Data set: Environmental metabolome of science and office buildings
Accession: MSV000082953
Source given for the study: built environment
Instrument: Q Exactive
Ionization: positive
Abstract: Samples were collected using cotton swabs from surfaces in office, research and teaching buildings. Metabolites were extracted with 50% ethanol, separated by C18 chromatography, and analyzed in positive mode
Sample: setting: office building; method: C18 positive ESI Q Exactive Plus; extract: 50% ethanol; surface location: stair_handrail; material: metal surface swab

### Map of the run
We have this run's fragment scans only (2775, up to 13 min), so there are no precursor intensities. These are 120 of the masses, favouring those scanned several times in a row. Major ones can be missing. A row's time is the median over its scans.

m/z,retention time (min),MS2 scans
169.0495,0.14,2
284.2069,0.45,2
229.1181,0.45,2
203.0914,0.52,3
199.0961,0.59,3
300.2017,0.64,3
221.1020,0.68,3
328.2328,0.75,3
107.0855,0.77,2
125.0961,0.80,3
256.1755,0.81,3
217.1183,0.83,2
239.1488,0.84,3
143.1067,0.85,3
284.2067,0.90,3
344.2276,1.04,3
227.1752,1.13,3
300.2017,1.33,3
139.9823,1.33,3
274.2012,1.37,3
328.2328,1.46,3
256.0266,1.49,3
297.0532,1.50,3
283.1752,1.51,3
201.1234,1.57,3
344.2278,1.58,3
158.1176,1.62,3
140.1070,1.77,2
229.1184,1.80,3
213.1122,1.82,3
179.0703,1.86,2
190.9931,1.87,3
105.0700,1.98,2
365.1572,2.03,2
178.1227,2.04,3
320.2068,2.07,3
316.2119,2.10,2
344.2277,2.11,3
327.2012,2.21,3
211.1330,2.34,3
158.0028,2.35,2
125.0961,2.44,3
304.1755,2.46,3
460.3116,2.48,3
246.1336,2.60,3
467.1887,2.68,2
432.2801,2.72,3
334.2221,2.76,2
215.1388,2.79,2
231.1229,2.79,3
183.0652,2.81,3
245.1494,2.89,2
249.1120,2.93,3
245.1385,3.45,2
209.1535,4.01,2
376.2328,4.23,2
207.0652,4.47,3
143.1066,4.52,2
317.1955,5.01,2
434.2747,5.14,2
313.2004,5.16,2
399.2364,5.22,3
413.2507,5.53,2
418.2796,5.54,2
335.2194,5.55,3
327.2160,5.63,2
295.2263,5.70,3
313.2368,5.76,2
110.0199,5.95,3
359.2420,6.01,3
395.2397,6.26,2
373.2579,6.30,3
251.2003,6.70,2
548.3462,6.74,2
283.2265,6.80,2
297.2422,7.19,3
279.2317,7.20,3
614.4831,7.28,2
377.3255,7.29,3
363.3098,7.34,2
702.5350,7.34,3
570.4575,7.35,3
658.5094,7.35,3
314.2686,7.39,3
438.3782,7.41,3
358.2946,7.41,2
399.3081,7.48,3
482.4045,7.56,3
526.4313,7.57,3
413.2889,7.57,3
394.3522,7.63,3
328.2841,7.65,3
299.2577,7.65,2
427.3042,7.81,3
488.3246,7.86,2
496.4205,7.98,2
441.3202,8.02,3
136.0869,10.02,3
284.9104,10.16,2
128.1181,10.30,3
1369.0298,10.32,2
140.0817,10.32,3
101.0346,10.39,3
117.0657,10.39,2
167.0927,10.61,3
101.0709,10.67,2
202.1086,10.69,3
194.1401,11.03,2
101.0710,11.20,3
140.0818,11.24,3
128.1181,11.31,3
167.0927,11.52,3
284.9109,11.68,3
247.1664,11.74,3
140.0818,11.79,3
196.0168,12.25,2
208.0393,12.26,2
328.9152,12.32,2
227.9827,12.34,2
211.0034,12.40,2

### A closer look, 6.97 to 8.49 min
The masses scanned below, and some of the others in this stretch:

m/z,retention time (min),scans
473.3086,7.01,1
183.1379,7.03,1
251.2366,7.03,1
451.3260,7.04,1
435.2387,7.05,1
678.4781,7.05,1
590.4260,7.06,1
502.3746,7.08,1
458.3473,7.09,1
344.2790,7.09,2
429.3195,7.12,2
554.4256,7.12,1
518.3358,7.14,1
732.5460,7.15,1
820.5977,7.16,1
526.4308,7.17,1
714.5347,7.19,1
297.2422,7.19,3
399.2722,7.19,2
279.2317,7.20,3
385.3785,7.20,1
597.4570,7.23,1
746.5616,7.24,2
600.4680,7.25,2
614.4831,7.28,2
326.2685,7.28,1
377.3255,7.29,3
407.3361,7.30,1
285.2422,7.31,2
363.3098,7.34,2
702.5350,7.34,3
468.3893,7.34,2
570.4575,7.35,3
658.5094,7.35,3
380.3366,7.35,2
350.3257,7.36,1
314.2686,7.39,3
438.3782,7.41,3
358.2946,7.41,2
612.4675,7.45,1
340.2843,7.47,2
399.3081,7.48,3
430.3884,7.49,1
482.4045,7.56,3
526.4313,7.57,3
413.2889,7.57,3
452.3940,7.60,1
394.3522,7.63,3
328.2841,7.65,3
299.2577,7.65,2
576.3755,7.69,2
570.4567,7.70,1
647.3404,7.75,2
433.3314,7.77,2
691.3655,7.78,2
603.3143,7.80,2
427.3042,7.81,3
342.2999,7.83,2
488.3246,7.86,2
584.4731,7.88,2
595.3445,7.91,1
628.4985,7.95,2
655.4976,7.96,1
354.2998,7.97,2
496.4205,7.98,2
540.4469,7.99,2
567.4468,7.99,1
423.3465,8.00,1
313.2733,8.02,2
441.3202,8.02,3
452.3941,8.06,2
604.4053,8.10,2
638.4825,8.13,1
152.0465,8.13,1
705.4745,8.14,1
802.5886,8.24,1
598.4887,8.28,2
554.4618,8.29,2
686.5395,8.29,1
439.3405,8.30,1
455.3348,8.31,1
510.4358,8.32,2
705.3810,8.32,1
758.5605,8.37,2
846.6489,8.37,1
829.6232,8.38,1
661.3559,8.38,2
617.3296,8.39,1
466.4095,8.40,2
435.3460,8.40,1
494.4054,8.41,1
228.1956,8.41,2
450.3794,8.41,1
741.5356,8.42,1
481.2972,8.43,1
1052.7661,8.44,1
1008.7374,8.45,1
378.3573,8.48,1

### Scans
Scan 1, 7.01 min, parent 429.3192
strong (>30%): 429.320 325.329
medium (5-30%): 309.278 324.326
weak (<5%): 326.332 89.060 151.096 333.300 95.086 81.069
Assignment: Tentative composition C22H46NaO6+.

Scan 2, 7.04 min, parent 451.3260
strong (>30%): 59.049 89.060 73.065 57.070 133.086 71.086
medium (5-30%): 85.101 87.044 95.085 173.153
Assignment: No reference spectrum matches. Ranked ion formulas (unconfirmed): C23H47O8+ 0.86. If right, neutral C23H46O8, [M+H]+. Assuming C23H47O8+: fragment formulas: 173.153 C10H21O2+, 133.086 C6H13O3+, 95.085 C7H11+, 89.060 C4H9O2+, 87.044 C4H7O2+, 85.101 C6H13+, 73.065 C4H9O+, 71.086 C5H11+, 59.049 C3H7O+, 57.070 C4H9+.

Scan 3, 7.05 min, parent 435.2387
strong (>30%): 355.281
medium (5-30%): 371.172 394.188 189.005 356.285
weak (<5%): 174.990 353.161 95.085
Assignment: Tentative composition C19H40NaO7S+. This ion alone may not settle the call. (p = 0.51).
Fragment ions:
  95.085 = C7H11+
  174.990 = C2H7O7S+
  189.005 = C3H9O7S+
  355.281 = C19H40NaO4+ loss of SO3

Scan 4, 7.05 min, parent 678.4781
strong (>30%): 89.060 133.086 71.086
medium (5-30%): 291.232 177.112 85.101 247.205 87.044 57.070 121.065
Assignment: Tentatively CCCCCCCCCc1ccc(OCCOCCOCCOCCOCCOCCOCCOCCOCCOCCO)cc1 or a related isomer (C35H64O11, [M+NH4]+). (p = 0.52).
Candidates for C35H64O11 [M+NH4]+, with the chance of each:
  0.18 CCCCCCCCCc1ccc(OCCOCCOCCOCCOCCOCCOCCOCCOCCOCCO)cc1
  0.14 CCCCCCC(C)(C)c1ccc(OCCOCCOCCOCCOCCOCCOCCOCCOCCOCCO)cc1
  0.06 CC(C)CC(C)CC(C)c1ccc(OCCOCCOCCOCCOCCOCCOCCOCCOCCOCCO)cc1
  0.62 none of these
Fragment ions:
  57.070 = C4H9+
  71.086 = C5H11+
  85.101 = C6H13+
  87.044 = C4H7O2+
  89.060 = C4H9O2+
  121.065 = C8H9O+
  133.086 = C6H13O3+
  177.112 = C8H17O4+
  247.205 = C17H27O+
  291.232 = C19H31O2+

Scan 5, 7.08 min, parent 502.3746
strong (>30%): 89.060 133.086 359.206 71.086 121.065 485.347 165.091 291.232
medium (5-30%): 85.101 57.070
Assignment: C27H52NO7+; most likely C27H48O7 as [M+NH4]+. No structure assigned. (p = 0.97).
Candidates for C27H48O7 [M+NH4]+, with the chance of each:
  0.21 CCCCCCC(C)(C)c1ccc(OCCOCCOCCOCCOCCOCCO)cc1
  0.14 CCCCCCCCCc1ccc(OCCOCCOCCOCCOCCOCCO)cc1
  0.65 none of these
Fragment ions:
  57.070 = C4H9+
  71.086 = C5H11+
  85.101 = C6H13+
  121.065 = C8H9O+
  165.091 = C10H13O2+
  359.206 = C18H31O7+ loss of C9H21N
  485.347 = C27H49O7+ loss of NH3

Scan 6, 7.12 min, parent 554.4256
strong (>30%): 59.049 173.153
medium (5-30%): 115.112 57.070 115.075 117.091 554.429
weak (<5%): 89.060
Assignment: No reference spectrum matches. Ranked ion formulas (unconfirmed): C28H60NO9+ 0.72. If right, neutral C28H56O9, [M+NH4]+. Assuming C28H60NO9+: fragments: 173.153 C10H21O2+, 117.091 C6H13O2+, 115.112 C7H15O+, 115.075 C6H11O2+, 89.060 C4H9O2+, 59.049 C3H7O+, 57.070 C4H9+.

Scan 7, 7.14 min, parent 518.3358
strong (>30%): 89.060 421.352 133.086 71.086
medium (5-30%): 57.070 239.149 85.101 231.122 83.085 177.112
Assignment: Tentatively CCCCCCCCCCCCCOCCOCCOCCOCCOCCOS(=O)(=O)O or a related isomer (C23H48O9S, [M+NH4]+). (p = 0.60).
Fragment ions:
  57.070 = C4H9+
  71.086 = C5H11+
  83.085 = C6H11+
  85.101 = C6H13+
  89.060 = C4H9O2+
  133.086 = C6H13O3+
  177.112 = C8H17O4+
  231.122 = C11H19O5+
  239.149 = C10H23O6+
  421.352 = C23H49O6+ loss of H3NO3S

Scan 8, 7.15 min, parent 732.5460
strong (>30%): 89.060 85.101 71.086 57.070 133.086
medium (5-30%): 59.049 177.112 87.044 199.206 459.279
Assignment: Tentatively CCCCCCCCCCCCOCCOCCOCCOCCOCCOCCOCCOCCOCCOCCOCCOCCO or a related isomer (C36H74O13, [M+NH4]+). (p = 0.53).
Fragment ions:
  57.070 = C4H9+
  59.049 = C3H7O+
  71.086 = C5H11+
  85.101 = C6H13+
  87.044 = C4H7O2+
  89.060 = C4H9O2+
  133.086 = C6H13O3+
  177.112 = C8H17O4+
  199.206 = C13H27O+
  459.279 = C20H43O11+

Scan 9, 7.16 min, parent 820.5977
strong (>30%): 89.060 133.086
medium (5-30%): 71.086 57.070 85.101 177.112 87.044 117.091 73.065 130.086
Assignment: C40H86NO15+; most likely C40H82O15 as [M+NH4]+. No structure assigned. (p = 0.88).
Candidates for C40H82O15 [M+NH4]+, with the chance of each:
  0.42 CCCCCCCCCCCCOCCOCCOCCOCCOCCOCCOCCOCCOCCOCCOCCOCCOCCOCCO
  0.58 none of these
Fragment ions:
  57.070 = C4H9+
  71.086 = C5H11+
  73.065 = C4H9O+
  85.101 = C6H13+
  87.044 = C4H7O2+
  89.060 = C4H9O2+
  117.091 = C6H13O2+
  133.086 = C6H13O3+
  177.112 = C8H17O4+

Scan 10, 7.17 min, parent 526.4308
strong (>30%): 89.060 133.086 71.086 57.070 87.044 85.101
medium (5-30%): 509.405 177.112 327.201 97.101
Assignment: Tentatively CCCCCCCCCCCCCOCCOCCOCCOCCOCCOCCOCCO or a related isomer (C27H56O8, [M+NH4]+). (p = 0.66).
Fragment ions:
  57.070 = C4H9+
  71.086 = C5H11+
  85.101 = C6H13+
  87.044 = C4H7O2+
  97.101 = C7H13+
  327.201 = C14H31O8+ loss of C13H29N
  509.405 = C27H57O8+ loss of NH3

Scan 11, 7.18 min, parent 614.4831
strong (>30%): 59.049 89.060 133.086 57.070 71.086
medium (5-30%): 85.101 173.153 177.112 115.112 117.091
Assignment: Tentatively CCCCCCCCCCCCCOCCOCCOCCOCCOCCOCCOCCOCCOCCO or a related isomer (C31H64O10, [M+NH4]+). (p = 0.52). Likely class: Organooxygen compounds.
Candidates for C31H64O10 [M+NH4]+, with the chance of each:
  0.09 CCCCCCCCCCCCCOCCOCCOCCOCCOCCOCCOCCOCCOCCO
  0.07 CCCCCCCCCCOCC(C)OCC(C)OCC(C)OCCOCCOCCOCCOCCOCCO
  0.05 CCCCCCCOCC(C)OCC(C)OCC(C)OCC(C)OCC(C)OCC(C)OCCOCCOCCO (in silico)
  0.79 none of these
Fragment ions:
  57.070 = C4H9+
  59.049 = C3H7O+
  71.086 = C5H11+
  85.101 = C6H13+
  89.060 = C4H9O2+
  115.112 = C7H15O+
  117.091 = C6H13O2+
  133.086 = C6H13O3+
  173.153 = C10H21O2+
  177.112 = C8H17O4+

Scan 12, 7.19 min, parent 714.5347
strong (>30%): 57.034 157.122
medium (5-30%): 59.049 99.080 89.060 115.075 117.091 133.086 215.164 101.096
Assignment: Tentative composition C36H76NO12+. (p = 0.57).
Candidates for C36H72O12 [M+NH4]+, with the chance of each:
  0.14 C=CCOCC(C)OCC(C)OCC(C)OCC(C)OCC(C)OCC(C)OCC(C)OCC(C)OCC(C)OCC(C)OCC(C)O (in silico)
  0.86 none of these
Fragment ions:
  57.034 = C3H5O+
  59.049 = C3H7O+
  89.060 = C4H9O2+
  99.080 = C6H11O+
  101.096 = C6H13O+
  115.075 = C6H11O2+
  117.091 = C6H13O2+
  133.086 = C6H13O3+
  157.122 = C9H17O2+
  215.164 = C12H23O3+

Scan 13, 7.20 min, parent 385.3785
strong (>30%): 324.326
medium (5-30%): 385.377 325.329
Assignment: Tentatively N,N-dimethyl-3-(octadecanoylamino)propan-1-amine oxide, CCCCCCCCCCCCCCCCCC(=O)NCCC[N+](C)(C)[O-] or a related isomer (C23H48N2O2, [M+H]+). (p = 0.59). Likely class: Fatty Acyls.
Fragment ions:
  324.326 = C21H42NO+ loss of C2H7NO
  385.377 = C23H49N2O2+ precursor

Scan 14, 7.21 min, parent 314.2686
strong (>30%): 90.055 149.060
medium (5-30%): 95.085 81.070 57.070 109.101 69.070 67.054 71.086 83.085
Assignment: C18H35NO3, [M+H]+: CCCCCCCCCCCCCCC(=O)NC(C)C(=O)O or an isomer (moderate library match). Chain isomers are possible.
Fragment ions:
  57.070 = C4H9+
  67.054 = C5H7+
  69.070 = C5H9+
  71.086 = C5H11+
  81.070 = C6H9+
  83.085 = C6H11+
  90.055 = C3H8NO2+
  95.085 = C7H11+
  109.101 = C8H13+

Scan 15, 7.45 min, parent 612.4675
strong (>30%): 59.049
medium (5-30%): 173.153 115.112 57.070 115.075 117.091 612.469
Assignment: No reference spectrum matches. Ranked ion formulas (unconfirmed): C31H66NO10+ 0.35. Low-mass fragments fit 173.153 C10H21O2+, 117.091 C6H13O2+, 115.112 C7H15O+, 115.075 C6H11O2+, 59.049 C3H7O+, 57.070 C4H9+.

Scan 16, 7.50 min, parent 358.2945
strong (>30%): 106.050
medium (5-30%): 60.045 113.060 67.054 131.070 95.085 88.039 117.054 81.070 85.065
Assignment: Ion formula C20H40NO4+; adduct and structure open. (p = 1.00). Likely class: Carboxylic acids and derivatives.
Fragment ions:
  60.045 = C2H6NO+
  67.054 = C5H7+
  81.070 = C6H9+
  85.065 = C5H9O+
  88.039 = C3H6NO2+
  95.085 = C7H11+
  106.050 = C3H8NO3+
  113.060 = C6H9O2+
  117.054 = C5H9O3+
  131.070 = C6H11O3+

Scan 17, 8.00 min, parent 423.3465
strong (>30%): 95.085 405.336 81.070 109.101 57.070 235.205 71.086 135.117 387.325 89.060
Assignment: Tentative composition C26H47O4+. (p = 0.88).
Fragment ions:
  57.070 = C4H9+
  71.086 = C5H11+
  81.070 = C6H9+
  95.085 = C7H11+
  109.101 = C8H13+
  135.117 = C10H15+
  235.205 = C16H27O+ loss of C10H20O3
  387.325 = C26H43O2+ loss of 2 H2O
  405.336 = C26H45O3+ loss of H2O

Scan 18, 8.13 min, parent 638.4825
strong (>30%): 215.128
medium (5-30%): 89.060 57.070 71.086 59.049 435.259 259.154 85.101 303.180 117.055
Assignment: Tentative composition C33H68NO10+. (p = 0.54).
Fragment ions:
  57.070 = C4H9+
  59.049 = C3H7O+
  71.086 = C5H11+
  85.101 = C6H13+
  89.060 = C4H9O2+
  117.055 = C5H9O3+
  215.128 = C11H19O4+
  259.154 = C13H23O5+
  303.180 = C15H27O6+

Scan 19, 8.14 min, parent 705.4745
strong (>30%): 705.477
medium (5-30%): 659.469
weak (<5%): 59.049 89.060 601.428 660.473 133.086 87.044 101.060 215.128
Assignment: Tentative composition C35H70NaO12+. This ion alone may not settle the call. (p = 0.57).
Fragment ions:
  59.049 = C3H7O+
  87.044 = C4H7O2+
  89.060 = C4H9O2+
  101.060 = C5H9O2+
  133.086 = C6H13O3+
  215.128 = C11H19O4+
  601.428 = C31H62NaO9+ loss of C4H8O3
  659.469 = C34H68NaO10+ loss of CH2O2
  705.477 = C35H70NaO12+ precursor

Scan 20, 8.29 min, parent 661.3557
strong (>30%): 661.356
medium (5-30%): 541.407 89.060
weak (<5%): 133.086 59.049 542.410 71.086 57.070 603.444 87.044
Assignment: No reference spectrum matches. Formula: undetermined. Low-mass fragments fit 133.086 C6H13O3+, 89.060 C4H9O2+, 87.044 C4H7O2+, 71.086 C5H11+, 59.049 C3H7O+, 57.070 C4H9+.

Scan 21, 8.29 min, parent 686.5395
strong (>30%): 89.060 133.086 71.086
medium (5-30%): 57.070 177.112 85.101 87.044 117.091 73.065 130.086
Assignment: Tentatively CCCCCCCCCCCCCCCOCCOCCOCCOCCOCCOCCOCCOCCOCCOCCO or a related isomer (C35H72O11, [M+NH4]+). (p = 0.52).
Candidates for C35H72O11 [M+NH4]+, with the chance of each:
  0.40 CCCCCCCCCCCCCCCOCCOCCOCCOCCOCCOCCOCCOCCOCCOCCO
  0.60 none of these
Fragment ions:
  57.070 = C4H9+
  71.086 = C5H11+
  73.065 = C4H9O+
  85.101 = C6H13+
  87.044 = C4H7O2+
  89.060 = C4H9O2+
  117.091 = C6H13O2+
  133.086 = C6H13O3+
  177.112 = C8H17O4+

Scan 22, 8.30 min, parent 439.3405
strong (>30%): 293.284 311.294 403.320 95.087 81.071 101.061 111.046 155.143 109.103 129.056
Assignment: Tentative composition C26H47O5+. This scan alone may not settle the call. Some main peaks are unassigned, so the spectrum may be mixed.

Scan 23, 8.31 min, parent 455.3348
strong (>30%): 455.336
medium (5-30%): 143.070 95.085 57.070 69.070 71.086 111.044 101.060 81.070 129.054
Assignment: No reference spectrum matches. Formula: undetermined. Low-mass fragments fit 143.070 C7H11O3+, 129.054 C6H9O3+, 111.044 C6H7O2+, 101.060 C5H9O2+, 95.085 C7H11+, 81.070 C6H9+, 71.086 C5H11+, 69.070 C5H9+, 57.070 C4H9+.

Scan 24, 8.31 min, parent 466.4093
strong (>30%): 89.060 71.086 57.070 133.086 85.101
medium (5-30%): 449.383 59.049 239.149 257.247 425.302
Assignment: Tentatively CCCCCCCCCCCCCCCOCCOCCOCCOCCOCCO or a related isomer (C25H52O6, [M+NH4]+). (p = 0.52).
Fragment ions:
  57.070 = C4H9+
  59.049 = C3H7O+
  71.086 = C5H11+
  85.101 = C6H13+
  239.149 = C10H23O6+
  449.383 = C25H53O6+ loss of NH3

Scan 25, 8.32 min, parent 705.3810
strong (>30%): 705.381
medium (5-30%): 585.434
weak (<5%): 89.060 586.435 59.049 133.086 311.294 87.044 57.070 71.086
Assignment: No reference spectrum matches. Ranked ion formulas (unconfirmed): C34H61N2O9S2+ 0.09. Low-mass fragments fit 133.086 C6H13O3+, 89.060 C4H9O2+, 87.044 C4H7O2+, 71.086 C5H11+, 59.049 C3H7O+, 57.070 C4H9+.

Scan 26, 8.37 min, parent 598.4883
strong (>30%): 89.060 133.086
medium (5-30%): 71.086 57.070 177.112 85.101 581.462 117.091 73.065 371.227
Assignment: Tentatively CCCCCCCCCCCCCCCOCCOCCOCCOCCOCCOCCOCCOCCO or a related isomer (C31H64O9, [M+NH4]+). (p = 0.64).
Fragment ions:
  57.070 = C4H9+
  71.086 = C5H11+
  73.065 = C4H9O+
  85.101 = C6H13+
  117.091 = C6H13O2+
  371.227 = C16H35O9+
  581.462 = C31H65O9+ loss of NH3

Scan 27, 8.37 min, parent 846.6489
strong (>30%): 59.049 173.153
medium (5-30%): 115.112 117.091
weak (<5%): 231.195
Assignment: C43H92NO14+; most likely C43H88O14 as [M+NH4]+. No structure assigned. This scan alone may not settle the call. (p = 0.77).
Candidates for C43H88O14 [M+NH4]+, with the chance of each:
  0.10 CCCCCCCCCCCCOCC(C)OCC(C)OCC(C)OCC(C)OCC(C)OCCOCCOCCOCCOCCOCCOCCOCCO (in silico)
  0.90 none of these
Fragment ions:
  59.049 = C3H7O+
  115.112 = C7H15O+
  117.091 = C6H13O2+
  173.153 = C10H21O2+
  231.195 = C13H27O3+

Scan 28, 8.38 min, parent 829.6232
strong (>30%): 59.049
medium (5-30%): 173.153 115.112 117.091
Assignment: Comes out with scan 27, and together they fit one molecule, C43H88O14, as [M+NH4]+ there and [M+H]+ here. So this ion is probably C43H89O14+.
Fragment ions:
  59.049 = C3H7O+
  115.112 = C7H15O+
  117.091 = C6H13O2+
  173.153 = C10H21O2+

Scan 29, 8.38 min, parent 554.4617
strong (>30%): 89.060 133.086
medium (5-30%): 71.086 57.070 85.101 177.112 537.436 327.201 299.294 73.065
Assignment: Tentatively CCCCCCCCCCCCCCCOCCOCCOCCOCCOCCOCCOCCO or a related isomer (C29H60O8, [M+NH4]+). (p = 0.65).
Fragment ions:
  57.070 = C4H9+
  71.086 = C5H11+
  73.065 = C4H9O+
  85.101 = C6H13+
  299.294 = C19H39O2+
  327.201 = C14H31O8+
  537.436 = C29H61O8+ loss of NH3

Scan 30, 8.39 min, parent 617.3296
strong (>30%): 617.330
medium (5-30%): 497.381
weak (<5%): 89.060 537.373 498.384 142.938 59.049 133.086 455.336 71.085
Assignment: Tentative composition C30H45N6O8+. The call may need more than this one scan.

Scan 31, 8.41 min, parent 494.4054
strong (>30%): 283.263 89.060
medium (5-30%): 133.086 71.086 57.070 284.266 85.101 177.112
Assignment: Tentative composition C26H56NO7+. Some main peaks are unassigned, so the spectrum may be mixed.

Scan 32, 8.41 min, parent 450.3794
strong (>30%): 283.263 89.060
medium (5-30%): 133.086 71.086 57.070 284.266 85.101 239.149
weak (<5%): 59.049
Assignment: Ion formula C24H52NO6+; adduct and structure open. Some main peaks are unassigned, so the spectrum may be mixed.

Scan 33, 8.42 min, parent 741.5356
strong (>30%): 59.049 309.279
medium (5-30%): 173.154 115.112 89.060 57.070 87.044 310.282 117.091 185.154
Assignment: Tentative composition C38H77O13+. This ion alone may not settle the call. (p = 0.54).
Fragment ions:
  57.070 = C4H9+
  59.049 = C3H7O+
  87.044 = C4H7O2+
  89.060 = C4H9O2+
  115.112 = C7H15O+
  117.091 = C6H13O2+
  173.154 = C10H21O2+
  185.154 = C11H21O2+
  309.279 = C20H37O2+

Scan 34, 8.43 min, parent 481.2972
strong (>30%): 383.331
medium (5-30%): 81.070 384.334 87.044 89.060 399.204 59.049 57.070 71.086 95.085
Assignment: Tentatively CC(C)CCCC(C)C1CCC2C3C(=O)C=C4CC(OS(=O)(=O)O)CCC4(C)C3CCC12C or a related isomer (C27H44O5S, [M+H]+). (p = 0.51). Likely class: Steroids and steroid derivatives.
Candidates for C27H44O5S [M+H]+, with the chance of each:
  0.37 CC(C)CCCC(C)C1CCC2C3C(=O)C=C4CC(OS(=O)(=O)O)CCC4(C)C3CCC12C
  0.03 CC(C)CCCC(C)C1CCC2C3CC(=O)C4=CC(OS(=O)(=O)O)CCC4(C)C3CCC12C (in silico)
  0.60 none of these
Fragment ions:
  57.070 = C4H9+
  59.049 = C3H7O+
  71.086 = C5H11+
  81.070 = C6H9+
  87.044 = C4H7O2+
  95.085 = C7H11+
  383.331 = C27H43O+ loss of H2O4S

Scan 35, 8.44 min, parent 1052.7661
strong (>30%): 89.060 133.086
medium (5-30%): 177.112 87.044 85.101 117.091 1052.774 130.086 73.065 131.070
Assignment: Tentatively CCCCCCCCCCCCCCCCOCCOCCOCCOCCOCCOCCOCCOCCOCCOCCOCCOCCOCCOCCOCCOCCOCCOCCO or a related isomer (C52H106O19, [M+NH4]+). (p = 0.67).
Fragment ions:
  73.065 = C4H9O+
  85.101 = C6H13+
  87.044 = C4H7O2+
  89.060 = C4H9O2+
  117.091 = C6H13O2+
  131.070 = C6H11O3+
  133.086 = C6H13O3+
  177.112 = C8H17O4+
  1052.774 = C52H110NO19+ precursor

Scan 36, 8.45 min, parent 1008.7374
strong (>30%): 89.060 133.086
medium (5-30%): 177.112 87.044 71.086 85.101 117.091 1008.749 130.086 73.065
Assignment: Tentatively CCCCCCCCCCCCCCCCOCCOCCOCCOCCOCCOCCOCCOCCOCCOCCOCCOCCOCCOCCOCCOCCOCCO or a related isomer (C50H102O18, [M+NH4]+). (p = 0.55).
Fragment ions:
  71.086 = C5H11+
  73.065 = C4H9O+
  85.101 = C6H13+
  87.044 = C4H7O2+
  89.060 = C4H9O2+
  117.091 = C6H13O2+
  133.086 = C6H13O3+
  177.112 = C8H17O4+
  1008.749 = C50H106NO18+ precursor

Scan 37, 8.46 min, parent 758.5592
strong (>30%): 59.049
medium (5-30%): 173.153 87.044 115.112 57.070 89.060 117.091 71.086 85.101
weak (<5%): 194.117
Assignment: Tentative composition C38H80NO13+. This scan alone may not settle the call. (p = 0.68).
Candidates for C38H76O13 [M+NH4]+, with the chance of each:
  0.40 CCCCCCCCCCCCCCCCOCCOCCOCCOCCOCCOCCOCCOCCOCCOCCOCC(=O)O
  0.60 none of these
Fragment ions:
  57.070 = C4H9+
  59.049 = C3H7O+
  71.086 = C5H11+
  85.101 = C6H13+
  87.044 = C4H7O2+
  89.060 = C4H9O2+
  115.112 = C7H15O+
  117.091 = C6H13O2+
  173.153 = C10H21O2+
  194.117 = C11H16NO2+

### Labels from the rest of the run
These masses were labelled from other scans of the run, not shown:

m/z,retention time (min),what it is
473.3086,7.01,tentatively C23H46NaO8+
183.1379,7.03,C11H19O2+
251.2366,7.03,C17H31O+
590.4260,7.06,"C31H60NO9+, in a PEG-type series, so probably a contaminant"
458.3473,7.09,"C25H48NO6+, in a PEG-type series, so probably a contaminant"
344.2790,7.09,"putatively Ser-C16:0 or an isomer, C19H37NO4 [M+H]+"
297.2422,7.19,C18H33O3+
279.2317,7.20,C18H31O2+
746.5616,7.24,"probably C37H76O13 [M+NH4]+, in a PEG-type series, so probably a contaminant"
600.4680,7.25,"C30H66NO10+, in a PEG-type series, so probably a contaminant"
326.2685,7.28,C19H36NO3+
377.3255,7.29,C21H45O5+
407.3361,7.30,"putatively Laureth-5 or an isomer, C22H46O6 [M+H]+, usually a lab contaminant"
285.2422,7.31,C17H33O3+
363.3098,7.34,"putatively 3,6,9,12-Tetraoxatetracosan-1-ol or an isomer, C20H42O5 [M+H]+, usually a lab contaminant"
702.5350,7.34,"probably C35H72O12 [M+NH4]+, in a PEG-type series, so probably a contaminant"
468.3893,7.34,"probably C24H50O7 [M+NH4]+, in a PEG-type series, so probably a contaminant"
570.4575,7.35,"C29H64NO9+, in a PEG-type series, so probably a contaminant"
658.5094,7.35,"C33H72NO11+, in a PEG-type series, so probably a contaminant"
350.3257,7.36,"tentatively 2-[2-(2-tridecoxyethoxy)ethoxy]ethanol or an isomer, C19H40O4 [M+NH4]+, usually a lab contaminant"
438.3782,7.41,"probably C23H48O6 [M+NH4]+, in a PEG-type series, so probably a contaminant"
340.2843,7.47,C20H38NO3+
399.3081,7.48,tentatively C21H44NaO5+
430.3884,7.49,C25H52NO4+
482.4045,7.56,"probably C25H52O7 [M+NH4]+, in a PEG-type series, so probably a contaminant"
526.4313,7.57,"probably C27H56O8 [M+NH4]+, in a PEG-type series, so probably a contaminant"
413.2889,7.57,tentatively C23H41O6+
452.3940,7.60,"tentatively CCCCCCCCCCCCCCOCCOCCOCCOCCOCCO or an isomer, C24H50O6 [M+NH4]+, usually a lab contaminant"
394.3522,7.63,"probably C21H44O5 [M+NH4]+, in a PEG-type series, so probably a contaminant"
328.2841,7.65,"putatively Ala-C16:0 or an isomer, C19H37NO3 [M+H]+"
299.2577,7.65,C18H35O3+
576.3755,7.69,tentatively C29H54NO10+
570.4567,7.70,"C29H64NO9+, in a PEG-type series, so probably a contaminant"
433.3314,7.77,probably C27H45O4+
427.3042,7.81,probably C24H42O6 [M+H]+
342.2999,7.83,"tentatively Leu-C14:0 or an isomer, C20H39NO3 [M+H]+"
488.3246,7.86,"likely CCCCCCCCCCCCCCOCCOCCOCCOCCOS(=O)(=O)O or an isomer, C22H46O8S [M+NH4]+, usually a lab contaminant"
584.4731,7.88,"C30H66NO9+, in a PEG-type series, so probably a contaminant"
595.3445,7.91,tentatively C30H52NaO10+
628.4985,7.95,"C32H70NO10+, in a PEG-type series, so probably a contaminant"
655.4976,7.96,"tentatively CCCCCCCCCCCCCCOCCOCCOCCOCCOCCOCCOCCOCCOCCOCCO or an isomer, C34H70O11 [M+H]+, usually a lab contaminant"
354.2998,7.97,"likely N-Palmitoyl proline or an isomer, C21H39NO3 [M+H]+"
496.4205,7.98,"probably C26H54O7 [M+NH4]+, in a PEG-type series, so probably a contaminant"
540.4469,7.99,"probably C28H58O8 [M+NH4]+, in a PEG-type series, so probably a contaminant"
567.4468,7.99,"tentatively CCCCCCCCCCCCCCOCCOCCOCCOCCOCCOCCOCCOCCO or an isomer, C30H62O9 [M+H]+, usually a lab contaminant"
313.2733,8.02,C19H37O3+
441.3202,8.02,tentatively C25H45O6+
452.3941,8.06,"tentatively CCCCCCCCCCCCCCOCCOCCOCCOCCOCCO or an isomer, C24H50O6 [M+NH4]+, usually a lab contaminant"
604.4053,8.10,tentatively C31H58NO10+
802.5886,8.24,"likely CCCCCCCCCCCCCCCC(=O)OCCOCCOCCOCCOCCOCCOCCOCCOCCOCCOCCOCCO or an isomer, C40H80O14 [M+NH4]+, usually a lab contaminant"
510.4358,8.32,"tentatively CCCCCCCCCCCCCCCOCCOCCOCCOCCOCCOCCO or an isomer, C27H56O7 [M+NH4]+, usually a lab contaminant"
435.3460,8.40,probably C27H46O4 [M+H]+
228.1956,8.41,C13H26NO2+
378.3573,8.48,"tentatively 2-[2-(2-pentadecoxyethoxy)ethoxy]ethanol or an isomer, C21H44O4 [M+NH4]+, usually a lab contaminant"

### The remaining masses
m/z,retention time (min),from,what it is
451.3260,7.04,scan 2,not assigned
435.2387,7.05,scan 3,tentatively C19H40NaO7S+
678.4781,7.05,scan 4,"tentatively CCCCCCCCCc1ccc(OCCOCCOCCOCCOCCOCCOCCOCCOCCOCCO)cc1 or an isomer, C35H64O11 [M+NH4]+, usually a lab contaminant"
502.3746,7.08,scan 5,"probably C27H48O7 [M+NH4]+, in a PEG-type series, so probably a contaminant"
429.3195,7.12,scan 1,tentatively C22H46NaO6+
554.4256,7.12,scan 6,not assigned
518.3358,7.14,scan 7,"tentatively CCCCCCCCCCCCCOCCOCCOCCOCCOCCOS(=O)(=O)O or an isomer, C23H48O9S [M+NH4]+, usually a lab contaminant"
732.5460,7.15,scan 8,"tentatively CCCCCCCCCCCCOCCOCCOCCOCCOCCOCCOCCOCCOCCOCCOCCOCCO or an isomer, C36H74O13 [M+NH4]+, usually a lab contaminant"
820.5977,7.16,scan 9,probably C40H82O15 [M+NH4]+
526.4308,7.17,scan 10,"tentatively CCCCCCCCCCCCCOCCOCCOCCOCCOCCOCCOCCO or an isomer, C27H56O8 [M+NH4]+, usually a lab contaminant"
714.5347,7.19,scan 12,tentatively C36H76NO12+
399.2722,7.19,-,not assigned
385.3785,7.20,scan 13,"tentatively N,N-dimethyl-3-(octadecanoylamino)propan-1-amine oxide or an isomer, C23H48N2O2 [M+H]+, usually a lab contaminant"
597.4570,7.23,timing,"probably [M+H]+ of the molecule that gives 614.4831 (tentatively CCCCCCCCCCCCCOCCOCCOCCOCCOCCOCCOCCOCCOCCO or an isomer), usually a lab contaminant"
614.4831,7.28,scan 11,"tentatively CCCCCCCCCCCCCOCCOCCOCCOCCOCCOCCOCCOCCOCCO or an isomer, C31H64O10 [M+NH4]+, usually a lab contaminant"
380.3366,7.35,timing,"probably [M+NH4]+ of the molecule that gives 363.3098 (putatively 3,6,9,12-Tetraoxatetracosan-1-ol or an isomer), usually a lab contaminant"
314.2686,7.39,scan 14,"tentatively CCCCCCCCCCCCCCC(=O)NC(C)C(=O)O or an isomer, C18H35NO3 [M+H]+"
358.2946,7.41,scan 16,C20H40NO4+
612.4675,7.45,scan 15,not assigned
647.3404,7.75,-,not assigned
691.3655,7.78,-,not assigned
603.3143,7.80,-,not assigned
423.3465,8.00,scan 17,tentatively C26H47O4+
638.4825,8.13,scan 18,tentatively C33H68NO10+
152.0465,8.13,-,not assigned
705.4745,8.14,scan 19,tentatively C35H70NaO12+
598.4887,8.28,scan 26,"tentatively CCCCCCCCCCCCCCCOCCOCCOCCOCCOCCOCCOCCOCCO or an isomer, C31H64O9 [M+NH4]+, usually a lab contaminant"
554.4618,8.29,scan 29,"tentatively CCCCCCCCCCCCCCCOCCOCCOCCOCCOCCOCCOCCO or an isomer, C29H60O8 [M+NH4]+, usually a lab contaminant"
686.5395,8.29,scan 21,"tentatively CCCCCCCCCCCCCCCOCCOCCOCCOCCOCCOCCOCCOCCOCCOCCO or an isomer, C35H72O11 [M+NH4]+, usually a lab contaminant"
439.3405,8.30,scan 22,tentatively C26H47O5+ (the spectrum may be mixed)
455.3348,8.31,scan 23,not assigned
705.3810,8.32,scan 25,not assigned
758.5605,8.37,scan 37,tentatively C38H80NO13+
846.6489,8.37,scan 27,probably C43H88O14 [M+NH4]+
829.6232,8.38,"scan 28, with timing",probably [M+H]+ of the molecule that gives 846.6489 (C43H88O14)
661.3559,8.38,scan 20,not assigned
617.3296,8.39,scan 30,tentatively C30H45N6O8+
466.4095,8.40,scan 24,"tentatively CCCCCCCCCCCCCCCOCCOCCOCCOCCOCCO or an isomer, C25H52O6 [M+NH4]+, usually a lab contaminant"
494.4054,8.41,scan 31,tentatively C26H56NO7+ (the spectrum may be mixed)
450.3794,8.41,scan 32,probably C24H52NO6+ (the spectrum may be mixed)
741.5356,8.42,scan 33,tentatively C38H77O13+
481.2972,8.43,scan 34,"tentatively CC(C)CCCC(C)C1CCC2C3C(=O)C=C4CC(OS(=O)(=O)O)CCC4(C)C3CCC12C or an isomer, C27H44O5S [M+H]+"
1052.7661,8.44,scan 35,"tentatively CCCCCCCCCCCCCCCCOCCOCCOCCOCCOCCOCCOCCOCCOCCOCCOCCOCCOCCOCCOCCOCCOCCOCCO or an isomer, C52H106O19 [M+NH4]+, usually a lab contaminant"
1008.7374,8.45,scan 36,"tentatively CCCCCCCCCCCCCCCCOCCOCCOCCOCCOCCOCCOCCOCCOCCOCCOCCOCCOCCOCCOCCOCCOCCO or an isomer, C50H102O18 [M+NH4]+, usually a lab contaminant"

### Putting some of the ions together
- At 7.28 min, 2 masses probably come from one molecule, tentatively CCCCCCCCCCCCCOCCOCCOCCOCCOCCOCCOCCOCCOCCO or an isomer (C31H64O10), usually a lab contaminant: 614.4831 [M+NH4]+ and 597.4570 [M+H]+.
- At 7.34 min, 2 masses probably come from one molecule, putatively 3,6,9,12-Tetraoxatetracosan-1-ol or an isomer (C20H42O5), usually a lab contaminant: 363.3098 [M+H]+ and 380.3366 [M+NH4]+.
- At 8.37 min, 2 masses probably come from one molecule, C43H88O14: 846.6489 [M+NH4]+ and 829.6232 [M+H]+.